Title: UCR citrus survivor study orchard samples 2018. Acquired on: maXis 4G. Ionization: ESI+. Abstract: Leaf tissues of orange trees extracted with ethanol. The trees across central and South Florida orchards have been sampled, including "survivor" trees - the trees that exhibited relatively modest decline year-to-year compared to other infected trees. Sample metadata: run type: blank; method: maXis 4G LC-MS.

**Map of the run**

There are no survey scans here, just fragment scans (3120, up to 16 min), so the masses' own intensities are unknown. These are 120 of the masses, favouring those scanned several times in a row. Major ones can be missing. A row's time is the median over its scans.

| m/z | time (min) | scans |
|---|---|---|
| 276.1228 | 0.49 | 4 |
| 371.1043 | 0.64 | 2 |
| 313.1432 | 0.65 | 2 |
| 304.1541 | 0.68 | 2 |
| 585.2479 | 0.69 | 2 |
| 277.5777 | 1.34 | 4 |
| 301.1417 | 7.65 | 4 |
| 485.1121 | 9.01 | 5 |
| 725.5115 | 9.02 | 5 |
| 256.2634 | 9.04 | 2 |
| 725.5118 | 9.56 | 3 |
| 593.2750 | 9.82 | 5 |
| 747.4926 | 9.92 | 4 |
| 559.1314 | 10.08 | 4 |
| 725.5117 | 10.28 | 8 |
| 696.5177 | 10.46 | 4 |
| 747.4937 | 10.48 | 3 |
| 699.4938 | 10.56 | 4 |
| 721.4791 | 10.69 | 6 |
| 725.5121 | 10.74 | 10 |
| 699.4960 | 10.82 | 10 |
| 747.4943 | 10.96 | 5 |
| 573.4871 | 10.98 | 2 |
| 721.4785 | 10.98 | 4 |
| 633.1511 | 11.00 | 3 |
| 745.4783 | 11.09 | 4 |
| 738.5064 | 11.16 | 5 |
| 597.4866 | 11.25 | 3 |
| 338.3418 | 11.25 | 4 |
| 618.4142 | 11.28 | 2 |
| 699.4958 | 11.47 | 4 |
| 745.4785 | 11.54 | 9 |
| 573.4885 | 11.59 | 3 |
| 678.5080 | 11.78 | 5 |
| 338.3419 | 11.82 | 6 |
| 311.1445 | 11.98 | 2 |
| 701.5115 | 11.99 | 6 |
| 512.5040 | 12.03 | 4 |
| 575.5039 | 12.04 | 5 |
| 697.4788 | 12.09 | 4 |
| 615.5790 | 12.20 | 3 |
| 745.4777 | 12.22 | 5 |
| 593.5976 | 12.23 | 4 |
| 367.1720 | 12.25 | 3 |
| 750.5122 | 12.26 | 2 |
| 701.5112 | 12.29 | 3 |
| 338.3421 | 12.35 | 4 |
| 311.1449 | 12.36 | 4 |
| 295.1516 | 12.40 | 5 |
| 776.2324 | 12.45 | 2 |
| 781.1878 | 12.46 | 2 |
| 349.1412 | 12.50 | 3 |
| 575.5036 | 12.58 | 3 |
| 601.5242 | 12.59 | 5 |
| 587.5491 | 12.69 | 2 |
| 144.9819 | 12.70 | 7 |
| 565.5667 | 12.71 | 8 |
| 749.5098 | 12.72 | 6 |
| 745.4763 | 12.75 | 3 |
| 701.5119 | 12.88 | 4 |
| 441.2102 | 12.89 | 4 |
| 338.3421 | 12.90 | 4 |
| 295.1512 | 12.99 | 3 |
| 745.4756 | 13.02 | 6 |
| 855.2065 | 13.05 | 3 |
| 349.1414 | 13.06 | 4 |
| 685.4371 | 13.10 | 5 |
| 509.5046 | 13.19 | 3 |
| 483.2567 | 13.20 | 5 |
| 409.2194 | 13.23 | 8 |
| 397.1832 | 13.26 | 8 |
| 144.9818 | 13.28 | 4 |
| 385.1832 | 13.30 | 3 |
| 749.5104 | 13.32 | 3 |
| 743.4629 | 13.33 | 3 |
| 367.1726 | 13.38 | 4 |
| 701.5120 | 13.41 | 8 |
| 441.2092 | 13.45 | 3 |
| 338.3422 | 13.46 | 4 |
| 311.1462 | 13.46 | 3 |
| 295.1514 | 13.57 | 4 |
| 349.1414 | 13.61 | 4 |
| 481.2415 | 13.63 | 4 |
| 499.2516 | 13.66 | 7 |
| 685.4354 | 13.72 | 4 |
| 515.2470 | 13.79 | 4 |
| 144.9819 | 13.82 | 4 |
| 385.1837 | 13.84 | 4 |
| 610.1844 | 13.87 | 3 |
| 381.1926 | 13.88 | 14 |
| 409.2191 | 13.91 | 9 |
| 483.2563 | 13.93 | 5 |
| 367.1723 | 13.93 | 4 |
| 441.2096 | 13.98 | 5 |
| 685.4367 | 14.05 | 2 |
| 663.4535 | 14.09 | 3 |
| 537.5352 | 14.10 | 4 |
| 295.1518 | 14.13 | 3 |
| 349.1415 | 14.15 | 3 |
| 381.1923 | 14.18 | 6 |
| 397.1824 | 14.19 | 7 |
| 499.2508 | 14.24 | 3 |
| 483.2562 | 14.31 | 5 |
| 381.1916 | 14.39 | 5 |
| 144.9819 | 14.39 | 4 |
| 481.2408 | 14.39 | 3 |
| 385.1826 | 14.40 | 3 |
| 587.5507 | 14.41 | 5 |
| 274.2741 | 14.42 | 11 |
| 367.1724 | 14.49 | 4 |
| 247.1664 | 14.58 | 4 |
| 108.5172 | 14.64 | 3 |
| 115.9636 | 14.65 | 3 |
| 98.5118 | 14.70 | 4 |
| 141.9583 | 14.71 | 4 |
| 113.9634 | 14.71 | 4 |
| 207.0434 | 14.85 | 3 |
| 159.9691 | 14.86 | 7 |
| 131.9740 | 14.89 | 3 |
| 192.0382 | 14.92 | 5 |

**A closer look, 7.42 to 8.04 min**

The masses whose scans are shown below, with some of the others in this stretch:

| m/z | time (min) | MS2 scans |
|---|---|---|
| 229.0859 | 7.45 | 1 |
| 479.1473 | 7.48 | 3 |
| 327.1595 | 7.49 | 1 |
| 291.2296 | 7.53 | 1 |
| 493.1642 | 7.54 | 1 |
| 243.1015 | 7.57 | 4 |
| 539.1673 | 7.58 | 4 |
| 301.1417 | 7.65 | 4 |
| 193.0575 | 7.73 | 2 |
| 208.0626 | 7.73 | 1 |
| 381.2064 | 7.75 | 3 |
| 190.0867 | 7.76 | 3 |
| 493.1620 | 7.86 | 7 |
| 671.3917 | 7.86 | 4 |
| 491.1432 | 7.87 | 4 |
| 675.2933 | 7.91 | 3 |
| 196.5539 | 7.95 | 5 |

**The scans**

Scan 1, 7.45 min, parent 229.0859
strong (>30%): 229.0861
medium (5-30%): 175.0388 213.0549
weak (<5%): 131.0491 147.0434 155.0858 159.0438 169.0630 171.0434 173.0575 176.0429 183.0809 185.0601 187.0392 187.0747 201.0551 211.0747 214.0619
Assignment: The ion is C14H13O3+. Class: Coumarins and derivatives.
Peak assignments: 131.0491 C9H7O+ (loss of C5H6O2); 147.0434 C9H7O2+ (loss of C5H6O); 155.0858 C12H11+ (loss of C2H2O3); 159.0438 C10H7O2+ (loss of C4H6O); 171.0434 C11H7O2+ (loss of C3H6O); 175.0388 C10H7O3+ (loss of C4H6); 183.0809 C13H11O+ (loss of CH2O2); 185.0601 C12H9O2+ (loss of C2H4O); 187.0392 C11H7O3+ (loss of C3H6); 187.0747 C12H11O2+ (loss of C2H2O); 201.0551 C12H9O3+ (loss of C2H4); 211.0747 C14H11O2+ (loss of H2O); 213.0549 C13H9O3+ (loss of CH4); 214.0619 C13H10O3+•; 229.0861 C14H13O3+ precursor

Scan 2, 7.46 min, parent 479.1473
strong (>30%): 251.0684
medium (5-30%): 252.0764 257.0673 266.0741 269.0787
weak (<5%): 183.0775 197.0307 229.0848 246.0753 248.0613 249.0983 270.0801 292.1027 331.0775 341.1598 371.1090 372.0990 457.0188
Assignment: The ion is C28H24NaO6+. This scan alone may not settle the call.
Peak assignments: 251.0684 C14H12NaO3+; 252.0764 C14H13NaO3+•; 269.0787 C14H14NaO4+

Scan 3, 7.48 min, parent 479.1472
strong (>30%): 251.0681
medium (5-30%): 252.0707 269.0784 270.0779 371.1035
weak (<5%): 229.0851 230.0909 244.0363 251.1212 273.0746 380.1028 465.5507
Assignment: The ion is C28H24NaO6+. Class: Coumarins and derivatives.
Peak assignments: 229.0851 C14H13O3+; 251.0681 C14H12NaO3+; 269.0784 C14H14NaO4+; 371.1035 C25H16NaO2+ (loss of C3H8O4)

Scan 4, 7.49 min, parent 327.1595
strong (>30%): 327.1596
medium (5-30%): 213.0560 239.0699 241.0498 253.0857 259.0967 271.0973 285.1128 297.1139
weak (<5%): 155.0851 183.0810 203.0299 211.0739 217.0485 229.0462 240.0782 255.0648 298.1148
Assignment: C20H23O4+; most likely C20H22O4 as [M+H]+. No structure assigned.
Peak assignments: 155.0851 C12H11+ (loss of C8H12O4); 183.0810 C13H11O+ (loss of C7H12O3); 217.0485 C12H9O4+ (loss of C8H14); 239.0699 C15H11O3+ (loss of C5H12O); 240.0782 C15H12O3+•; 241.0498 C14H9O4+ (loss of C6H14); 253.0857 C16H13O3+ (loss of C4H10O); 255.0648 C15H11O4+ (loss of C5H12); 259.0967 C15H15O4+ (loss of C5H8); 271.0973 C16H15O4+ (loss of C4H8); 285.1128 C17H17O4+ (loss of C3H6); 327.1596 C20H23O4+ precursor
Candidates for C20H22O4 [M+H]+, with the chance of each: Dentatin, C=CC(C)(C)c1c2c(c(OC)c3ccc(=O)oc13)C=CC(C)(C)O2, p=0.29; C=CC(C)(C)c1c(OC)c2c(c3ccc(=O)oc13)OC(C)(C)C=C2, p=0.17; not listed, p=0.54

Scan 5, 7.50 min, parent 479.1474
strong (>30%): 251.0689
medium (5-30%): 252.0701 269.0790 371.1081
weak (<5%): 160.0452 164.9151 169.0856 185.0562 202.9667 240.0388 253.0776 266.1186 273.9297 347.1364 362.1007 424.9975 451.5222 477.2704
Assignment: The ion is C28H24NaO6+. This scan alone may not settle the call.
Peak assignments: 269.0790 C14H14NaO4+; 371.1081 C27H15O2+

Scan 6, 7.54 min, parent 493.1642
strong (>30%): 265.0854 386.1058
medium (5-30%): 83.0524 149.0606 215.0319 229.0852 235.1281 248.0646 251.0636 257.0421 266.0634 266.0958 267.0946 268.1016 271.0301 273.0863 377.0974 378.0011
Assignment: Tentative composition C29H26NaO6+. This scan alone may not settle the call.
Peak assignments: 149.0606 C9H9O2+; 215.0319 C10H8NaO4+; 229.0852 C14H13O3+; 257.0421 C12H10NaO5+; 265.0854 C17H13O3+; 377.0974 C20H18NaO6+ (loss of C9H8)

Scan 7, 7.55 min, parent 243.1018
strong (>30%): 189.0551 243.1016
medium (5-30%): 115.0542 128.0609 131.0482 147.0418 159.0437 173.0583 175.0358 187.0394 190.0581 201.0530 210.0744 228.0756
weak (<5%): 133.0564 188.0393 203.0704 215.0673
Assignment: The ion is C15H15O3+. This scan alone may not settle the call.
Peak assignments: 115.0542 C9H7+ (loss of C6H8O3); 131.0482 C9H7O+ (loss of C6H8O2); 159.0437 C10H7O2+ (loss of C5H8O); 187.0394 C11H7O3+ (loss of C4H8); 189.0551 C11H9O3+ (loss of C4H6); 203.0704 C12H11O3+ (loss of C3H4); 243.1016 C15H15O3+ precursor
Candidates for C15H16O4 [M+H-H2O]+, with the chance of each: Auraptenol, C=C(C)C(O)Cc1c(OC)ccc2ccc(=O)oc12, p=0.19; Micromarin F, COc1ccc2ccc(=O)oc2c1CC=C(C)CO, p=0.06; not listed, p=0.75

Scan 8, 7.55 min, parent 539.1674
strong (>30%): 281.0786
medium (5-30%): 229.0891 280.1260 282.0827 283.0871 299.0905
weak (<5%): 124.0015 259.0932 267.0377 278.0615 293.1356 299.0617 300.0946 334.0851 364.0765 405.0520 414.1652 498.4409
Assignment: The ion is C30H28NaO8+.
Peak assignments: 281.0786 C15H14NaO4+; 299.0905 C17H15O5+

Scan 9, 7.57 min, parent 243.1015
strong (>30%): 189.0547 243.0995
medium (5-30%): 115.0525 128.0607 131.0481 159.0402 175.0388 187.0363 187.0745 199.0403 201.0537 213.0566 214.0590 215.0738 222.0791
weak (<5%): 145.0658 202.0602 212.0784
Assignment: Precursor loses C3H6 to 201.0537, C5H8 to 175.0388. Ranked ion formulas (unconfirmed): C15H15O3+, score 0.75. Assuming C15H15O3+: assigned product ions: 201.0537 C12H9O3+, 189.0547 C11H9O3+, 187.0745 C12H11O2+, 175.0388 C10H7O3+, 131.0481 C9H7O+.

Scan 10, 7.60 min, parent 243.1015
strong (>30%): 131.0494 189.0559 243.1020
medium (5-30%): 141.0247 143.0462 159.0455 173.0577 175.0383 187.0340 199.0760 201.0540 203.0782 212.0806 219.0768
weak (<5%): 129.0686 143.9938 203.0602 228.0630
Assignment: The ion is C15H15O3+. This scan alone may not settle the call.

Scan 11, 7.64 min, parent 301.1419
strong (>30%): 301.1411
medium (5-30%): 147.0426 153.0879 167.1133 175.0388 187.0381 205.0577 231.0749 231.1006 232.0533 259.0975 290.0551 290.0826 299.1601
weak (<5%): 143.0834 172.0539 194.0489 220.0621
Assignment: Tentative composition C16H22NaO4+. This scan alone may not settle the call.

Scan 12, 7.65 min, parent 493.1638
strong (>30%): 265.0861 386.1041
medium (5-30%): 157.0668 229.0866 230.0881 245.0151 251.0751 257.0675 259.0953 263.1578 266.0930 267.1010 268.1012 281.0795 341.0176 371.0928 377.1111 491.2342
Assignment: Tentative composition C29H26NaO6+. This scan alone may not settle the call.
Peak assignments: 229.0866 C14H13O3+; 265.0861 C17H13O3+; 267.1010 C17H15O3+; 371.0928 C23H15O5+ (loss of C6H11NaO)

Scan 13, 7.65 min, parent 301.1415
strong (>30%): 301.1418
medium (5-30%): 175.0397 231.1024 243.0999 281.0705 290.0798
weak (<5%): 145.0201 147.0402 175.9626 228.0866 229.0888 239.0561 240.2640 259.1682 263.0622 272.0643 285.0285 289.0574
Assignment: Tentative composition C16H22NaO4+.

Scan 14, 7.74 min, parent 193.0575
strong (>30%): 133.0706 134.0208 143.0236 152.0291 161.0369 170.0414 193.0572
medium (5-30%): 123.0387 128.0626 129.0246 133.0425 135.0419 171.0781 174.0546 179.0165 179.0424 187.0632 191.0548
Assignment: Likely calcium adduct ion: CaC6H17O2S+.

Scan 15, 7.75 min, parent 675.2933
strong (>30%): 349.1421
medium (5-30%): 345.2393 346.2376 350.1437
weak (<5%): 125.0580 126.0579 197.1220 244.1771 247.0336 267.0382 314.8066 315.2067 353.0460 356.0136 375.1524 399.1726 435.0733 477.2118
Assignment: Tentative composition C40H44NaO8+.
Peak assignments: 125.0580 C5H10NaO2+; 345.2393 C20H34NaO3+

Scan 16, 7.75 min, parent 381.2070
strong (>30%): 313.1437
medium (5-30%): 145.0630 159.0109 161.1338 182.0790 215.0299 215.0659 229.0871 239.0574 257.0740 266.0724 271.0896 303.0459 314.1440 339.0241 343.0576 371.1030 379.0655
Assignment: Tentative composition C24H29O4+. This scan alone may not settle the call.
Peak assignments: 313.1437 C19H21O4+ (loss of C5H8)

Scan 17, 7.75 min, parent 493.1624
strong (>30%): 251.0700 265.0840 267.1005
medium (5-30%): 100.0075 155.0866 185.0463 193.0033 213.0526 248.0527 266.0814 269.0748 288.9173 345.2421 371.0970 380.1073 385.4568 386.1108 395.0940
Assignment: C29H26NaO6+; most likely C29H26O6 as [M+Na]+. No structure assigned. This scan alone may not settle the call.
Peak assignments: 213.0526 C11H10NaO3+; 251.0700 C16H11O3+; 265.0840 C15H14NaO3+; 386.1108 C22H19NaO5+•

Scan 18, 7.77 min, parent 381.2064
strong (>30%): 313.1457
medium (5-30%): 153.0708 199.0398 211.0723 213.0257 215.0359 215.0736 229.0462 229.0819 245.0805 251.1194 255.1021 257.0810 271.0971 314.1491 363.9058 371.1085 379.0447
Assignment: Tentative composition C24H29O4+.

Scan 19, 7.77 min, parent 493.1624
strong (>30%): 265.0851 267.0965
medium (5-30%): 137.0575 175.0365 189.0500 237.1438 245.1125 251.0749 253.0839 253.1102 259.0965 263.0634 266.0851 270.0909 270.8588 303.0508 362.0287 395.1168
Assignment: Tentative composition C29H26NaO6+. This scan alone may not settle the call. Some main peaks are unassigned, so the spectrum may be mixed.

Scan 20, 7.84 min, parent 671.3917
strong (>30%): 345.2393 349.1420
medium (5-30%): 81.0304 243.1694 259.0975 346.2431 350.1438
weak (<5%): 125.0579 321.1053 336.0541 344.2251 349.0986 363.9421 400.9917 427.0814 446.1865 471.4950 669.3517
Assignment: Tentatively COc1ccc(C23CCC(CN(C(=O)C4CCC(OC(=O)N5CC(O)C5)CC4)c4nccc(-c5cnn(C(C)C)c5)n4)(CC2)CC3)cc1C or a related isomer (C38H50N6O5, [M+H]+). This scan alone may not settle the call.
Peak assignments: 243.1694 C12H23N2O3+

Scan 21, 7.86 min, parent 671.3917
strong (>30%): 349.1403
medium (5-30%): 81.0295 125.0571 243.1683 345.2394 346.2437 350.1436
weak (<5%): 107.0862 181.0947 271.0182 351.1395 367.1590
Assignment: Tentatively COc1ccc(C23CCC(CN(C(=O)C4CCC(OC(=O)N5CC(O)C5)CC4)c4cncc(-c5cnn(C(C)C)c5)n4)(CC2)CC3)cc1C or a related isomer (C38H50N6O5, [M+H]+). This scan alone may not settle the call.
Peak assignments: 349.1403 C18H17N6O2+

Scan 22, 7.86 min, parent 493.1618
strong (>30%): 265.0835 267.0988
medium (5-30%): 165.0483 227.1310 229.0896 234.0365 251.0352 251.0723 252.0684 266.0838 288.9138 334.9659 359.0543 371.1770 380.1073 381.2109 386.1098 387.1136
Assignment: C29H26NaO6+; most likely C29H26O6 as [M+Na]+. No structure assigned. This scan alone may not settle the call.
Peak assignments: 265.0835 C15H14NaO3+; 267.0988 C15H16NaO3+

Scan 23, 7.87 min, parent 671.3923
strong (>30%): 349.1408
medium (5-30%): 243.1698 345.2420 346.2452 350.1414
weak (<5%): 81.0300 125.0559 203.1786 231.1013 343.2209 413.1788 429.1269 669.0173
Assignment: Tentatively COc1ccc(C23CCC(CN(C(=O)C4CCC(OC(=O)N5CC(O)C5)CC4)c4nccc(-c5cnn(C(C)C)c5)n4)(CC2)CC3)cc1C or a related isomer (C38H50N6O5, [M+H]+). This scan alone may not settle the call.
Peak assignments: 125.0559 C2H9N2O4+; 243.1698 C12H23N2O3+; 345.2420 C22H33O3+; 349.1408 C18H17N6O2+

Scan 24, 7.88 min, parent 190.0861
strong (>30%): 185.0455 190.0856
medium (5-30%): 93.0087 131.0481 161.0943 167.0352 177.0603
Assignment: Tentative composition C11H12NO2+.

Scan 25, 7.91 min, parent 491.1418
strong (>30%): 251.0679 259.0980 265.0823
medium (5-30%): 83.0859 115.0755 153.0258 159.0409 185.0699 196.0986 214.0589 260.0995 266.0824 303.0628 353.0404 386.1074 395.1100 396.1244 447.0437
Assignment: Small ions: 115.0755 C6H11O2+, 83.0859 C6H11+.

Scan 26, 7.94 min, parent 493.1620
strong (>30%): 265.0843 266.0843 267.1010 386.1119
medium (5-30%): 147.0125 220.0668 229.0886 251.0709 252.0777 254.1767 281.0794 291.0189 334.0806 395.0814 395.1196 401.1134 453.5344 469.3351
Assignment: C29H26NaO6+; most likely C29H26O6 as [M+Na]+. No structure assigned. This scan alone may not settle the call.
Peak assignments: 251.0709 C16H11O3+; 252.0777 C16H12O3+•; 265.0843 C15H14NaO3+; 267.1010 C17H15O3+; 334.0806 C18H15NaO5+•; 386.1119 C22H19NaO5+•; 401.1134 C26H18NaO3+ (loss of C3H8O3)

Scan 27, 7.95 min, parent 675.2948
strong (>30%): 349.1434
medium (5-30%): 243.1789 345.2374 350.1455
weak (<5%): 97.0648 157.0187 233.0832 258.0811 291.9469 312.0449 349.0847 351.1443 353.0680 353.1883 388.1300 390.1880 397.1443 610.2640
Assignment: Tentative composition C40H44NaO8+. Another ion of the same compound would help confirm this.
Peak assignments: 349.1434 C22H21O4+

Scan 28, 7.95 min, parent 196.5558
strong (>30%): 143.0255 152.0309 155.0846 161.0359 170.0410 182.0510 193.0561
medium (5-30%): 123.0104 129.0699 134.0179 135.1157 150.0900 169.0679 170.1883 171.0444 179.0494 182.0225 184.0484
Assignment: Not annotated.

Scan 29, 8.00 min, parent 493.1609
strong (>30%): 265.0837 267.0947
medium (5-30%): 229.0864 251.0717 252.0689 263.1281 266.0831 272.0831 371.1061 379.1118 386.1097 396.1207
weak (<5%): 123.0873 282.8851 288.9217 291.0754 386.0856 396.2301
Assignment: C29H26NaO6+; most likely C29H26O6 as [M+Na]+. No structure assigned. This scan alone may not settle the call.
Peak assignments: 229.0864 C14H13O3+; 263.1281 C15H19O4+; 265.0837 C15H14NaO3+; 371.1061 C27H15O2+

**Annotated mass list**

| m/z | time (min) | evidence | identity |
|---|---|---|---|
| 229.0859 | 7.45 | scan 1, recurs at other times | C14H13O3+ (perhaps background, or a peak's tail) |
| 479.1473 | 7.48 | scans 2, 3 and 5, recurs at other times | probably C28H24NaO6+ (perhaps background, or a peak's tail) |
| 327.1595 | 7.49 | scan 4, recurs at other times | probably C20H22O4 [M+H]+ (perhaps background, or a peak's tail) |
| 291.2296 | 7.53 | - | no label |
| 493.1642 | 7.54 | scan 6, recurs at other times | tentatively C29H26NaO6+ (perhaps background, or a peak's tail) |
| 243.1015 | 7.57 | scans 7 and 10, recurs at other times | probably C15H15O3+ (perhaps background, or a peak's tail) |
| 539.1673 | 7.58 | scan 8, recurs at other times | C30H28NaO8+ (perhaps background, or a peak's tail) |
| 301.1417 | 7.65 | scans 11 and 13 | tentatively C16H22NaO4+ |
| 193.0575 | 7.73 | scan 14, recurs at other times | probably a calcium adduct ion (perhaps background, or a peak's tail) |
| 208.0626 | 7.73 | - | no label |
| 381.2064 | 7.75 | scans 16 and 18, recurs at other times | tentatively C24H29O4+ (perhaps background, or a peak's tail) |
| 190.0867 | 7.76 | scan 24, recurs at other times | tentatively C11H12NO2+ (perhaps background, or a peak's tail) |
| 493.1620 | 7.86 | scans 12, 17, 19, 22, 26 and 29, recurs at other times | probably C29H26O6 [M+Na]+ (perhaps background, or a peak's tail) |
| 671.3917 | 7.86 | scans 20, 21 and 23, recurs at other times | tentatively COc1ccc(C23CCC(CN(C(=O)C4CCC(OC(=O)N5CC(O)C5)CC4)c4nccc(-c5cnn(C(C)C)c5)n4)(CC2)CC3)cc1C or an isomer, C38H50N6O5 [M+H]+ (perhaps background, or a peak's tail) |
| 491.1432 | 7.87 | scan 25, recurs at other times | no label (perhaps background, or a peak's tail) |
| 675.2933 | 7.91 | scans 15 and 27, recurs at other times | tentatively C40H44NaO8+ (perhaps background, or a peak's tail) |
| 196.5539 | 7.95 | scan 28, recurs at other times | no label (perhaps background, or a peak's tail) |